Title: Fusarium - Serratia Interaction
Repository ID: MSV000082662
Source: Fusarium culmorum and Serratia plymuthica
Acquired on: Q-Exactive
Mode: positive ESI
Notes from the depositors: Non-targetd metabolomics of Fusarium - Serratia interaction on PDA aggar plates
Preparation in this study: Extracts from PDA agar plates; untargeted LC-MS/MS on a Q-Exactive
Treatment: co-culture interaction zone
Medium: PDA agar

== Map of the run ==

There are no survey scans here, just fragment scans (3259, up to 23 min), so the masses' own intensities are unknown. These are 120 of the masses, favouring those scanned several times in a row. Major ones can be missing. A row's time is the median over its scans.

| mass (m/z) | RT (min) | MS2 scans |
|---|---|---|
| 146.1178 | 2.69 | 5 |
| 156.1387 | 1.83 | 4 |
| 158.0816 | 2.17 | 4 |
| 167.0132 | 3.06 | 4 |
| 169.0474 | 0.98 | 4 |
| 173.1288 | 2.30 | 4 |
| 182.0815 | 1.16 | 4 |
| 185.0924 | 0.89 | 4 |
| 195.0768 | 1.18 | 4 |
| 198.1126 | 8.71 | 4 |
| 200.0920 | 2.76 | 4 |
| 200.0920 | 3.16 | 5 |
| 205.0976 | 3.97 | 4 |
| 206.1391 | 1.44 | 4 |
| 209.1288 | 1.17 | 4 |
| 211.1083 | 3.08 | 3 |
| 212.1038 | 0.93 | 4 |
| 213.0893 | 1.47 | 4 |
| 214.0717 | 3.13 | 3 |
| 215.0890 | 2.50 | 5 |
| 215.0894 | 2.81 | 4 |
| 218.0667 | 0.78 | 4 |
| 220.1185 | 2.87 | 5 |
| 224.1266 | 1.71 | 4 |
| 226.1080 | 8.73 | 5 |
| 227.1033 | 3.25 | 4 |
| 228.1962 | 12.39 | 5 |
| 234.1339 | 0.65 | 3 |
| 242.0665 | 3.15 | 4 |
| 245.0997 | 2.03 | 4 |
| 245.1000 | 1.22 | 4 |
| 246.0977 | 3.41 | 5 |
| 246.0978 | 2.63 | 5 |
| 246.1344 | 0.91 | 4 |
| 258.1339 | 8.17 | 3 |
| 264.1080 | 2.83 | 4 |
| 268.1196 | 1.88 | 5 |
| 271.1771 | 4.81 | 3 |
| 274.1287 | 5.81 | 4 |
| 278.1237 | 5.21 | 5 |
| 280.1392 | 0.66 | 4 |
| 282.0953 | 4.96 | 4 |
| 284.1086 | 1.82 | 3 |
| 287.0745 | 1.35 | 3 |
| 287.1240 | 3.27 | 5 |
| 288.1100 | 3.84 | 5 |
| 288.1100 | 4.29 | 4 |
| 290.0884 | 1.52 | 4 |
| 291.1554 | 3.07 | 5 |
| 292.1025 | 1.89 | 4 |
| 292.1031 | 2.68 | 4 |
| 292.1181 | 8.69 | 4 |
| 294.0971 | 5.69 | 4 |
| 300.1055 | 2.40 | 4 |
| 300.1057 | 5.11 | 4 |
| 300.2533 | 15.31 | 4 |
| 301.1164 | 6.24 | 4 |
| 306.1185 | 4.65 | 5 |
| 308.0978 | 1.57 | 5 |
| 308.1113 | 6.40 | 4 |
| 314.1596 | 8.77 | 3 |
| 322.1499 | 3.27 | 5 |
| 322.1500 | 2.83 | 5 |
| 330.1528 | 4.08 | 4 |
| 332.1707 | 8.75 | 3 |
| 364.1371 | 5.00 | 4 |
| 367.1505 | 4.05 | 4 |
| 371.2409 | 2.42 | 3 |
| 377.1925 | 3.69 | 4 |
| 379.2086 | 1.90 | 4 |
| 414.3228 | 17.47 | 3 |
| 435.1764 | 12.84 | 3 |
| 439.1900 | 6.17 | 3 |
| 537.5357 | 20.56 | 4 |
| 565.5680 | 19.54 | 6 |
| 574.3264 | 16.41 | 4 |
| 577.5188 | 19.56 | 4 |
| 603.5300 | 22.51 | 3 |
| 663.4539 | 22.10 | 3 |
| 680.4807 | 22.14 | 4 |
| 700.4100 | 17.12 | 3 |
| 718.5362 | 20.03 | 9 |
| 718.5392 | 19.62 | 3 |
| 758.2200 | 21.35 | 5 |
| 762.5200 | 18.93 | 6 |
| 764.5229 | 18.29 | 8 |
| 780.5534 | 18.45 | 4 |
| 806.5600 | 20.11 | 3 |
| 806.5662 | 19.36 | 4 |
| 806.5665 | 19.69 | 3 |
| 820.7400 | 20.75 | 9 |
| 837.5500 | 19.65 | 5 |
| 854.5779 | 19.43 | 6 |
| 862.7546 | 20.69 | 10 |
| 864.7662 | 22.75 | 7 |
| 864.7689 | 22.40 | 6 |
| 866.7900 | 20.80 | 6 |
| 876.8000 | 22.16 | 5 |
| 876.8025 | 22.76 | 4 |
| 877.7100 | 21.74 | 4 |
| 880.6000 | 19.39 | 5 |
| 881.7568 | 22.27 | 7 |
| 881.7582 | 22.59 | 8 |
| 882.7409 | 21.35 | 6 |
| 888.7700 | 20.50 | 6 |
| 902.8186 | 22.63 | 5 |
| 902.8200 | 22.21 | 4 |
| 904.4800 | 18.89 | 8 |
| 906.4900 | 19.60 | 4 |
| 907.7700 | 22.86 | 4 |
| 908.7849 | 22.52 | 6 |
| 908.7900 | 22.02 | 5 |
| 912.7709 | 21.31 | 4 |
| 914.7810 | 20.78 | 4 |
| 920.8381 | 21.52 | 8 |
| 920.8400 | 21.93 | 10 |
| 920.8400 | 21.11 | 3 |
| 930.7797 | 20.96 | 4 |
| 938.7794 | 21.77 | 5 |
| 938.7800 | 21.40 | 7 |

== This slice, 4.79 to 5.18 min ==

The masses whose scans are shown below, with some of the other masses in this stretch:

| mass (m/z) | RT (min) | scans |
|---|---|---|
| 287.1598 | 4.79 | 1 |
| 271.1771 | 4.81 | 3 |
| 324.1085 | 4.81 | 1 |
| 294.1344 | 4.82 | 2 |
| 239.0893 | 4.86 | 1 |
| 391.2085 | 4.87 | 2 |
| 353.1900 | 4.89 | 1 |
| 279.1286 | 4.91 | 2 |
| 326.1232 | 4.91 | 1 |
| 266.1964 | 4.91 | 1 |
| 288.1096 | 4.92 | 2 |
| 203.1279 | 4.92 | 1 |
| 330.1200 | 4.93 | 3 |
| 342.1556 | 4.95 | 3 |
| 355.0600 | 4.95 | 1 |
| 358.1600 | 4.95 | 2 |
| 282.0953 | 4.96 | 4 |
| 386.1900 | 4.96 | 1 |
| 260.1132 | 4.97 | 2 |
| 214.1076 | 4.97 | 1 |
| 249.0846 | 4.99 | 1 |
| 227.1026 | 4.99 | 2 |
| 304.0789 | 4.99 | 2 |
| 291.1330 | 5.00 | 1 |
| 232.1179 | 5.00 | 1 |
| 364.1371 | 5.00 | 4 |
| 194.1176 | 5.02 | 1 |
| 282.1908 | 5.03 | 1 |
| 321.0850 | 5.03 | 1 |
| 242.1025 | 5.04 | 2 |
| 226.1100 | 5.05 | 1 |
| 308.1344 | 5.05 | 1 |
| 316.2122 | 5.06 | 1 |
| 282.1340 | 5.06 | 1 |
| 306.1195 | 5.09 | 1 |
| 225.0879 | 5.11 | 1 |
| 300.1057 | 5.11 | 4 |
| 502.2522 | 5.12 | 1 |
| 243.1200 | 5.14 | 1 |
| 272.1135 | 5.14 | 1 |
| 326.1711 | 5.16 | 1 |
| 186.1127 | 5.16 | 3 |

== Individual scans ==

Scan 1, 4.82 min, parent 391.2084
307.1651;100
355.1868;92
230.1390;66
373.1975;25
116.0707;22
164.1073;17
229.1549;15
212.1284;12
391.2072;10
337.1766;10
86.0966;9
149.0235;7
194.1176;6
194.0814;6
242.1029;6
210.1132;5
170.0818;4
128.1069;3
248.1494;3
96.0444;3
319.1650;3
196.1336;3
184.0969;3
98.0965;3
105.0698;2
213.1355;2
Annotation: C17H31N2O8+; most likely C17H30N2O8 as [M+H]+. No structure assigned. Estimated probability 0.99. Likely class: Carboxylic acids and derivatives.
Candidates for C17H30N2O8 [M+H]+, with the chance of each:
- CC(C)CC(NCC(=O)C(O)C(O)C(O)CO)C(=O)N1CCCC1C(=O)O (in silico) 0.15
- something else 0.85
Peak assignments:
- 86.0966 C5H12N+
- 116.0707 C5H10NO2+
- 149.0235 C8H5O3+
- 164.1073 C10H14NO+
- 170.0818 C8H12NO3+
- 194.0814 C10H12NO3+
- 194.1176 C11H16NO2+
- 210.1132 C11H16NO3+
- 212.1284 C11H18NO3+
- 229.1549 C11H21N2O3+
- 230.1390 C11H20NO4+
- 242.1029 C11H16NO5+
- 307.1651 C16H23N2O4+
- 337.1766 C17H25N2O5+ loss of 3 H2O
- 355.1868 C17H27N2O6+ loss of 2 H2O
- 373.1975 C17H29N2O7+ loss of H2O
- 391.2072 C17H31N2O8+ precursor

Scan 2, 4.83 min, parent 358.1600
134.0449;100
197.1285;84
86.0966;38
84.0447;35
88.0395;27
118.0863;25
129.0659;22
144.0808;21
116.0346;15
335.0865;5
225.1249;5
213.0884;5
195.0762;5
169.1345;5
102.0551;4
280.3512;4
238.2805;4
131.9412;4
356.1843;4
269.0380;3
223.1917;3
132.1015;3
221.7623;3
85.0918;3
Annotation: C15H24N3O7+; most likely C15H23N3O7 as [M+H]+. No structure assigned. Estimated probability 0.90.
Candidates, with the chance of each:
- CC(C)CC(NC(=O)C1CCC(=O)N1)C(=O)NC(CC(=O)O)C(=O)O as [M+H]+ (in silico) 0.16
- Glu-Leu-Asp, CC(C)CC(NC(=O)C(N)CCC(=O)O)C(=O)NC(CC(=O)O)C(=O)O as [M+H-H2O]+ 0.04
- something else 0.80
Peak assignments:
- 84.0447 C4H6NO+
- 86.0966 C5H12N+
- 88.0395 C3H6NO2+
- 102.0551 C4H8NO2+
- 116.0346 C4H6NO3+
- 118.0863 C5H12NO2+
- 129.0659 C5H9N2O2+
- 134.0449 C4H8NO4+
- 144.0808 C10H10N+
- 169.1345 C9H17N2O+
- 195.0762 C9H11N2O3+
- 197.1285 C10H17N2O2+
- 213.0884 C9H13N2O4+
- 225.1249 C11H17N2O3+

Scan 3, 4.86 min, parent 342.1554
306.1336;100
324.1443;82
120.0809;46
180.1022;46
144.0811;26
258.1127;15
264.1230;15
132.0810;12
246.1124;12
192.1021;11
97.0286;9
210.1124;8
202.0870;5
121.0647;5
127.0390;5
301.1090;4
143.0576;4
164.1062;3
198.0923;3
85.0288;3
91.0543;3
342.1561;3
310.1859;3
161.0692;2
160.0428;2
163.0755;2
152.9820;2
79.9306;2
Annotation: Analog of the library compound (O=CC(NC(Cc1ccccc1)C(=O)O)C(O)C(O)C(O)CO); mass difference +14.0157, +CH2. Ion C16H24NO7+, neutral C16H23NO7. The formula is firmer than the structure.
Peak assignments:
- 85.0288 C4H5O2+
- 91.0543 C7H7+
- 97.0286 C5H5O2+
- 120.0809 C8H10N+
- 121.0647 C8H9O+
- 127.0390 C6H7O3+
- 132.0810 C9H10N+
- 144.0811 C10H10N+
- 163.0755 C10H11O2+
- 180.1022 C10H14NO2+
- 192.1021 C11H14NO2+
- 198.0923 C13H12NO+
- 246.1124 C14H16NO3+
- 258.1127 C15H16NO3+
- 264.1230 C14H18NO4+ loss of C2H6O3
- 306.1336 C16H20NO5+ loss of 2 H2O
- 324.1443 C16H22NO6+ loss of H2O
- 342.1561 C16H24NO7+ precursor

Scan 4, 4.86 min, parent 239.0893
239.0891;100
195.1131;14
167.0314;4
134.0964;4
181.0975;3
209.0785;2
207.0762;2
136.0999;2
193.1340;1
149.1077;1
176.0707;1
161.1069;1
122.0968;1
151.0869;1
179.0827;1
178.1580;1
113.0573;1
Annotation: Best ion formula, uncertain: C10H16NaO5+. This ion alone may not settle the call.

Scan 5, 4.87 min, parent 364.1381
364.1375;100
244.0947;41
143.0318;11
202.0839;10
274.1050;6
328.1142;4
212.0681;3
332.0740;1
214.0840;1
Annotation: C16H23NNaO7+; most likely C16H23NO7 as [M+Na]+. No structure assigned. Estimated probability 0.95.
Peak assignments:
- 143.0318 C4H8NaO4+
- 202.0839 C10H13NNaO2+
- 212.0681 C11H11NNaO2+
- 244.0947 C12H15NNaO3+
- 274.1050 C13H17NNaO4+ loss of C3H6O3
- 364.1375 C16H23NNaO7+ precursor

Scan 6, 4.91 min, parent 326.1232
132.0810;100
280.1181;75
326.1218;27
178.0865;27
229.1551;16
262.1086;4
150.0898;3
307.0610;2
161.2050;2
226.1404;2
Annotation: C15H20NO7+; most likely C15H19NO7 as [M+H]+. No structure assigned. Estimated probability 0.96. Likely class: Carboxylic acids and derivatives.
Peak assignments:
- 132.0810 C9H10N+
- 178.0865 C10H12NO2+
- 280.1181 C14H18NO5+ loss of CH2O2
- 326.1218 C15H20NO7+ precursor

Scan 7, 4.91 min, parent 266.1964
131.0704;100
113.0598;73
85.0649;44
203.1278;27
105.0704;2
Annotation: C12H28NO5+; most likely C12H24O5 as [M+NH4]+. No structure assigned. Estimated probability 0.82.
Peak assignments:
- 85.0649 C5H9O+
- 113.0598 C6H9O2+
- 131.0704 C6H11O3+
- 203.1278 C10H19O4+

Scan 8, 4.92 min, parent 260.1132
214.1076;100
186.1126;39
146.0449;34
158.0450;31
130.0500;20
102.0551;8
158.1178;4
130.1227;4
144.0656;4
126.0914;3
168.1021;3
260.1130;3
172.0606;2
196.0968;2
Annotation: Composition C11H18NO6+; not identified further. Estimated probability 1.00. Likely class: Carboxylic acids and derivatives.
Peak assignments:
- 102.0551 C4H8NO2+
- 130.0500 C5H8NO3+
- 130.1227 C7H16NO+
- 146.0449 C5H8NO4+
- 158.0450 C6H8NO4+
- 158.1178 C8H16NO2+
- 186.1126 C9H16NO3+ loss of C2H2O3
- 214.1076 C10H16NO4+ loss of CH2O2
- 260.1130 C11H18NO6+ precursor

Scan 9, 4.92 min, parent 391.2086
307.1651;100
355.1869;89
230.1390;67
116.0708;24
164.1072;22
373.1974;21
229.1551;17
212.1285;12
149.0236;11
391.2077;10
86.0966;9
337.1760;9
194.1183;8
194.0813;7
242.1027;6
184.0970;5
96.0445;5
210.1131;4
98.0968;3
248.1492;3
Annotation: C17H31N2O8+; most likely C17H30N2O8 as [M+H]+. No structure assigned. Estimated probability 0.99. Likely class: Carboxylic acids and derivatives.
Candidates for C17H30N2O8 [M+H]+, with the chance of each:
- CC(C)CC(NCC(=O)C(O)C(O)C(O)CO)C(=O)N1CCCC1C(=O)O (in silico) 0.15
- something else 0.85
Peak assignments:
- 86.0966 C5H12N+
- 96.0445 C5H6NO+
- 116.0708 C5H10NO2+
- 149.0236 C8H5O3+
- 164.1072 C10H14NO+
- 184.0970 C9H14NO3+
- 194.0813 C10H12NO3+
- 194.1183 C11H16NO2+
- 212.1285 C11H18NO3+
- 229.1551 C11H21N2O3+
- 230.1390 C11H20NO4+
- 242.1027 C11H16NO5+
- 307.1651 C16H23N2O4+
- 337.1760 C17H25N2O5+ loss of 3 H2O
- 355.1869 C17H27N2O6+ loss of 2 H2O
- 373.1974 C17H29N2O7+ loss of H2O
- 391.2077 C17H31N2O8+ precursor

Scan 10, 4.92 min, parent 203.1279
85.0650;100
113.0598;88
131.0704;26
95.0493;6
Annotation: Best ion formula, uncertain: C10H19O4+. Estimated probability 0.83.
Peak assignments:
- 85.0650 C5H9O+
- 95.0493 C6H7O+
- 113.0598 C6H9O2+ loss of C4H10O2
- 131.0704 C6H11O3+ loss of C4H8O

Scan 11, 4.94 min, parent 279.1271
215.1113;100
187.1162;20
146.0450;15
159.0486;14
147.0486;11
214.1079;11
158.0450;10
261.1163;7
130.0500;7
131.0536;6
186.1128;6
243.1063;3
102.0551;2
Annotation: Best ion formula, uncertain: C11H20NO7+. The selected precursor is its M+1 isotope peak.

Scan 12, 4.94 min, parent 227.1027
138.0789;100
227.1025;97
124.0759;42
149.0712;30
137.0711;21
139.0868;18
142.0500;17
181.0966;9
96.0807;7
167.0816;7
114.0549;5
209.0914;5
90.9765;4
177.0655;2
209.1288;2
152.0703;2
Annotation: Composition C10H15N2O4+; not identified further. Estimated probability 1.00.
Peak assignments:
- 96.0807 C6H10N+
- 114.0549 C5H8NO2+
- 124.0759 C7H10NO+
- 137.0711 C7H9N2O+ loss of C3H6O3
- 138.0789 C7H10N2O+•
- 139.0868 C7H11N2O+ loss of C3H4O3
- 142.0500 C6H8NO3+ loss of C4H7NO
- 149.0712 C8H9N2O+ loss of C2H6O3
- 167.0816 C8H11N2O2+ loss of C2H4O2
- 181.0966 C9H13N2O2+ loss of CH2O2
- 209.0914 C10H13N2O3+ loss of H2O
- 227.1025 C10H15N2O4+ precursor

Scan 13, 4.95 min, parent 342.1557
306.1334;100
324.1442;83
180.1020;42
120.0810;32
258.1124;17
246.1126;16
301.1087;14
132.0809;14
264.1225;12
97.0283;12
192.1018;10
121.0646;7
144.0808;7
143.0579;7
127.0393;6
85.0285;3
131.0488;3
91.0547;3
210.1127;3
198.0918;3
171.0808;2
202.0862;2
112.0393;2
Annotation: Appears at about the same time as scan 5, and the two masses fit one molecule, C16H23NO7, as [M+Na]+ there and [M+H]+ here. That would make the ion C16H24NO7+.
Peak assignments:
- 85.0285 C4H5O2+
- 91.0547 C7H7+
- 97.0283 C5H5O2+
- 120.0810 C8H10N+
- 121.0646 C8H9O+
- 127.0393 C6H7O3+
- 131.0488 C9H7O+
- 132.0809 C9H10N+
- 144.0808 C10H10N+
- 180.1020 C10H14NO2+
- 192.1018 C11H14NO2+
- 198.0918 C13H12NO+
- 246.1126 C14H16NO3+
- 258.1124 C15H16NO3+
- 264.1225 C14H18NO4+ loss of C2H6O3
- 306.1334 C16H20NO5+ loss of 2 H2O
- 324.1442 C16H22NO6+ loss of H2O

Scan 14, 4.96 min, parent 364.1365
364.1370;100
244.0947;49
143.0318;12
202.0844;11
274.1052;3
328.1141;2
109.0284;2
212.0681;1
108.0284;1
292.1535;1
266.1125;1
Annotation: C16H23NNaO7+; most likely C16H23NO7 as [M+Na]+. No structure assigned. Estimated probability 0.95.
Peak assignments:
- 143.0318 C4H8NaO4+
- 202.0844 C10H13NNaO2+
- 244.0947 C12H15NNaO3+
- 274.1052 C13H17NNaO4+ loss of C3H6O3
- 364.1370 C16H23NNaO7+ precursor

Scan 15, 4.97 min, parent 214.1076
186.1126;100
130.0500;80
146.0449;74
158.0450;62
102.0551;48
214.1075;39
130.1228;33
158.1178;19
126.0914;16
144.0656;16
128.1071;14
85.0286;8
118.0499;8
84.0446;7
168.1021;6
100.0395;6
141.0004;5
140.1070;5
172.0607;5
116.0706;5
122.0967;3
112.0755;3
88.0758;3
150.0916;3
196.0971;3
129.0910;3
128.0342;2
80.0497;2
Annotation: Composition C10H16NO4+; not identified further. Estimated probability 0.99.
Peak assignments:
- 84.0446 C4H6NO+
- 85.0286 C4H5O2+
- 100.0395 C4H6NO2+
- 102.0551 C4H8NO2+
- 116.0706 C5H10NO2+ loss of C5H6O2
- 118.0499 C4H8NO3+ loss of C6H8O
- 126.0914 C7H12NO+ loss of C3H4O3
- 128.1071 C7H14NO+ loss of C3H2O3
- 130.0500 C5H8NO3+ loss of C5H8O
- 130.1228 C7H16NO+ loss of C3O3
- 140.1070 C8H14NO+ loss of C2H2O3
- 144.0656 C6H10NO3+ loss of C4H6O
- 146.0449 C5H8NO4+ loss of C5H8
- 158.0450 C6H8NO4+ loss of C4H8
- 158.1178 C8H16NO2+ loss of C2O2
- 168.1021 C9H14NO2+ loss of CH2O2
- 172.0607 C7H10NO4+ loss of C3H6
- 186.1126 C9H16NO3+ loss of CO
- 214.1075 C10H16NO4+ precursor

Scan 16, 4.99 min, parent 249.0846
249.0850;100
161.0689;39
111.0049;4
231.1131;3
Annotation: C10H14N2NaO4+; most likely C10H14N2O4 as [M+Na]+. No structure assigned. Estimated probability 0.73.
Peak assignments:
- 111.0049 C3H4NaO3+
- 161.0689 C7H10N2NaO+ loss of C3H4O3
- 249.0850 C10H14N2NaO4+ precursor

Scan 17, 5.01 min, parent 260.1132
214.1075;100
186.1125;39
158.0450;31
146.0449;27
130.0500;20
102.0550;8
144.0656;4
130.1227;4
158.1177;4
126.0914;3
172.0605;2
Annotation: Composition C11H18NO6+; not identified further. Estimated probability 1.00. Likely class: Carboxylic acids and derivatives.
Peak assignments:
- 102.0550 C4H8NO2+
- 130.0500 C5H8NO3+
- 146.0449 C5H8NO4+
- 158.0450 C6H8NO4+
- 186.1125 C9H16NO3+ loss of C2H2O3
- 214.1075 C10H16NO4+ loss of CH2O2

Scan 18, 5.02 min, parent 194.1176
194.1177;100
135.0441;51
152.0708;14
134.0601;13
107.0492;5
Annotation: Composition C11H16NO2+; not identified further. Estimated probability 1.00.
Candidates, with the chance of each:
- isoproterenol, CC(C)NCC(O)c1ccc(O)c(O)c1 as [M+H-H2O]+ 0.14
- 2-phenyl-2-(propan-2-ylamino)acetic acid, CC(C)NC(C(=O)O)c1ccccc1 as [M+H]+ 0.06
- (4-carboxyphenyl)methyl-trimethylazanium, C[N+](C)(C)Cc1ccc(C(=O)O)cc1 as [M]+ 0.05
- 2-phenyl-2-(propylamino)acetic acid, CCCNC(C(=O)O)c1ccccc1 as [M+H]+ 0.04
- something else 0.71
Peak assignments:
- 107.0492 C7H7O+ loss of C4H9NO
- 134.0601 C8H8NO+ loss of C3H8O
- 135.0441 C8H7O2+ loss of C3H9N
- 152.0708 C8H10NO2+ loss of C3H6
- 194.1177 C11H16NO2+ precursor

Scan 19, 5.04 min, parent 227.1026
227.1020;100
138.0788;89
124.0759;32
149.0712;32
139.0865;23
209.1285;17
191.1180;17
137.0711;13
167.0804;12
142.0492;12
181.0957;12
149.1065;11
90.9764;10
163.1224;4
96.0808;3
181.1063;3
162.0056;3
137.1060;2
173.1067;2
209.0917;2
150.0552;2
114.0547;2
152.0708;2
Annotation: Comes out with scan 16, and together they fit one molecule, C10H14N2O4, as [M+Na]+ there and [M+H]+ here. So this ion is probably C10H15N2O4+.
Peak assignments:
- 124.0759 C7H10NO+
- 137.0711 C7H9N2O+ loss of C3H6O3
- 138.0788 C7H10N2O+•
- 139.0865 C7H11N2O+ loss of C3H4O3
- 142.0492 C6H8NO3+ loss of C4H7NO
- 149.0712 C8H9N2O+ loss of C2H6O3
- 149.1065 C9H13N2+ loss of CH2O4
- 227.1020 C10H15N2O4+ precursor

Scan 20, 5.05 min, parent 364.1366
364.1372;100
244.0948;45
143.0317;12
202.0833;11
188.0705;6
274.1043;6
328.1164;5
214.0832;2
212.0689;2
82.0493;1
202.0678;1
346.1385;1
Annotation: C16H23NNaO7+; most likely C16H23NO7 as [M+Na]+. No structure assigned. Estimated probability 0.95.
Peak assignments:
- 143.0317 C4H8NaO4+
- 188.0705 C11H10NO2+
- 202.0833 C10H13NNaO2+
- 212.0689 C11H11NNaO2+
- 214.0832 C11H13NNaO2+
- 244.0948 C12H15NNaO3+
- 274.1043 C13H17NNaO4+ loss of C3H6O3
- 364.1372 C16H23NNaO7+ precursor

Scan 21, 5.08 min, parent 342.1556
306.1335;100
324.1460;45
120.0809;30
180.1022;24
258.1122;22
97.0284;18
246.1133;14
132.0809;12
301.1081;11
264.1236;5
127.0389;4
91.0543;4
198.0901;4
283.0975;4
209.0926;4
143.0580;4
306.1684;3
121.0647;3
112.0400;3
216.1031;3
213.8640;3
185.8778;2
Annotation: This mass peaks at the same time as that of scan 5, and the two masses fit one molecule, C16H23NO7, as [M+Na]+ there and [M+H]+ here. So this ion is probably C16H24NO7+.
Candidates for C16H23NO7 [M+H]+, with the chance of each:
- COC(=O)C(Cc1ccccc1)NCC(=O)C(O)C(O)C(O)CO 0.20
- COC(=O)C(Cc1ccccc1)NCC1(O)OC(CO)C(O)C1O (in silico) 0.06
- something else 0.74
Peak assignments:
- 91.0543 C7H7+
- 97.0284 C5H5O2+
- 120.0809 C8H10N+
- 127.0389 C6H7O3+
- 132.0809 C9H10N+
- 180.1022 C10H14NO2+
- 246.1133 C14H16NO3+
- 258.1122 C15H16NO3+
- 264.1236 C14H18NO4+ loss of C2H6O3
- 306.1335 C16H20NO5+ loss of 2 H2O
- 324.1460 C16H22NO6+ loss of H2O

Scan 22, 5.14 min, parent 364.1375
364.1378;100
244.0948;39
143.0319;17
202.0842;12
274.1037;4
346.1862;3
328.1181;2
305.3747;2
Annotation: C16H23NNaO7+; most likely C16H23NO7 as [M+Na]+. No structure assigned. Estimated probability 0.95.
Peak assignments:
- 143.0319 C4H8NaO4+
- 202.0842 C10H13NNaO2+
- 244.0948 C12H15NNaO3+
- 274.1037 C13H17NNaO4+ loss of C3H6O3
- 364.1378 C16H23NNaO7+ precursor

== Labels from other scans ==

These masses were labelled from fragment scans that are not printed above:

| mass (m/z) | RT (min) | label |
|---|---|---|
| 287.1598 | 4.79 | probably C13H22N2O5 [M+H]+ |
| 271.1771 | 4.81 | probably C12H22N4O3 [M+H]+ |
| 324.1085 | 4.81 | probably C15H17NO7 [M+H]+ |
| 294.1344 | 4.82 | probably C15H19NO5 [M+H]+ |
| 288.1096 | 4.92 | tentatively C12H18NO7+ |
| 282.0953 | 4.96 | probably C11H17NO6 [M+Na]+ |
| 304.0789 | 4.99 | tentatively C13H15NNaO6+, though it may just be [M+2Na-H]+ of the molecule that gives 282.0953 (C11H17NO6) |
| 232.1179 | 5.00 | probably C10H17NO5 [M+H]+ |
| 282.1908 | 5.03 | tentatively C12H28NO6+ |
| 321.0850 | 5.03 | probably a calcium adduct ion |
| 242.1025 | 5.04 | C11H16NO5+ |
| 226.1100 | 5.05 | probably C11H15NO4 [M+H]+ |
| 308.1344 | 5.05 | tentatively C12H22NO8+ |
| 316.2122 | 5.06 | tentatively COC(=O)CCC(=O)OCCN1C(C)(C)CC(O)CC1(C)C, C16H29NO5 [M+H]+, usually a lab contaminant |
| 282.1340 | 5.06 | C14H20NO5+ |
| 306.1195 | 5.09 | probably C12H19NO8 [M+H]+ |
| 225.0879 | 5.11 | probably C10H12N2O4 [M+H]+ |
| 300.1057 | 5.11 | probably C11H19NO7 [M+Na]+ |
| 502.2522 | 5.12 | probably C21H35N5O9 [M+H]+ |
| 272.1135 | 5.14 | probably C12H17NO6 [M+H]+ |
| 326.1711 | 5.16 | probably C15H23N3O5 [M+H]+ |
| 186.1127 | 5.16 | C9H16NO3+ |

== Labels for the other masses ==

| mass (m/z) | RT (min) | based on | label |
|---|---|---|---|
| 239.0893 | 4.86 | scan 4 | tentatively C10H16NaO5+ |
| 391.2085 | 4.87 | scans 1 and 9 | probably C17H30N2O8 [M+H]+ |
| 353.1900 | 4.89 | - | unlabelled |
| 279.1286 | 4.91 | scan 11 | perhaps an isotope peak of C11H20NO7+ |
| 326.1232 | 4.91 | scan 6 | probably C15H19NO7 [M+H]+ |
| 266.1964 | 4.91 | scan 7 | probably C12H24O5 [M+NH4]+ |
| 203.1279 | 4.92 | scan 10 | tentatively C10H19O4+ |
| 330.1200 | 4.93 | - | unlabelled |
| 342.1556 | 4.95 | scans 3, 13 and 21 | probably C16H23NO7 [M+H]+ |
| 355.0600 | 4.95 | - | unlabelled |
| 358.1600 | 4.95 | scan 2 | probably C15H23N3O7 [M+H]+ |
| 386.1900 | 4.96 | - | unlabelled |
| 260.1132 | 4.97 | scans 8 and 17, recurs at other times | C11H18NO6+ (perhaps background, or a peak's tail) |
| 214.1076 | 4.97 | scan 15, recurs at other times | C10H16NO4+ (perhaps background, or a peak's tail) |
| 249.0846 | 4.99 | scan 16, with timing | probably [M+Na]+ of the molecule that gives 227.1026 (C10H14N2O4) |
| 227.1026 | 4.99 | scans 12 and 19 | probably C10H14N2O4 [M+H]+ |
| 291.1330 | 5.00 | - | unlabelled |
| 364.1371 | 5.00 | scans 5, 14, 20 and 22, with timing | probably [M+Na]+ of the molecule that gives 342.1556 (C16H23NO7) |
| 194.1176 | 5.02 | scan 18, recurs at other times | C11H16NO2+ (perhaps background, or a peak's tail) |
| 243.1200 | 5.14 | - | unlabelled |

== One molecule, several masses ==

- At 4.95 min, 2 masses probably come from one molecule, C16H23NO7: 342.1556 [M+H]+ and 364.1371 [M+Na]+.
- At 4.99 min, 2 masses probably come from one molecule, C10H14N2O4: 227.1026 [M+H]+ and 249.0846 [M+Na]+.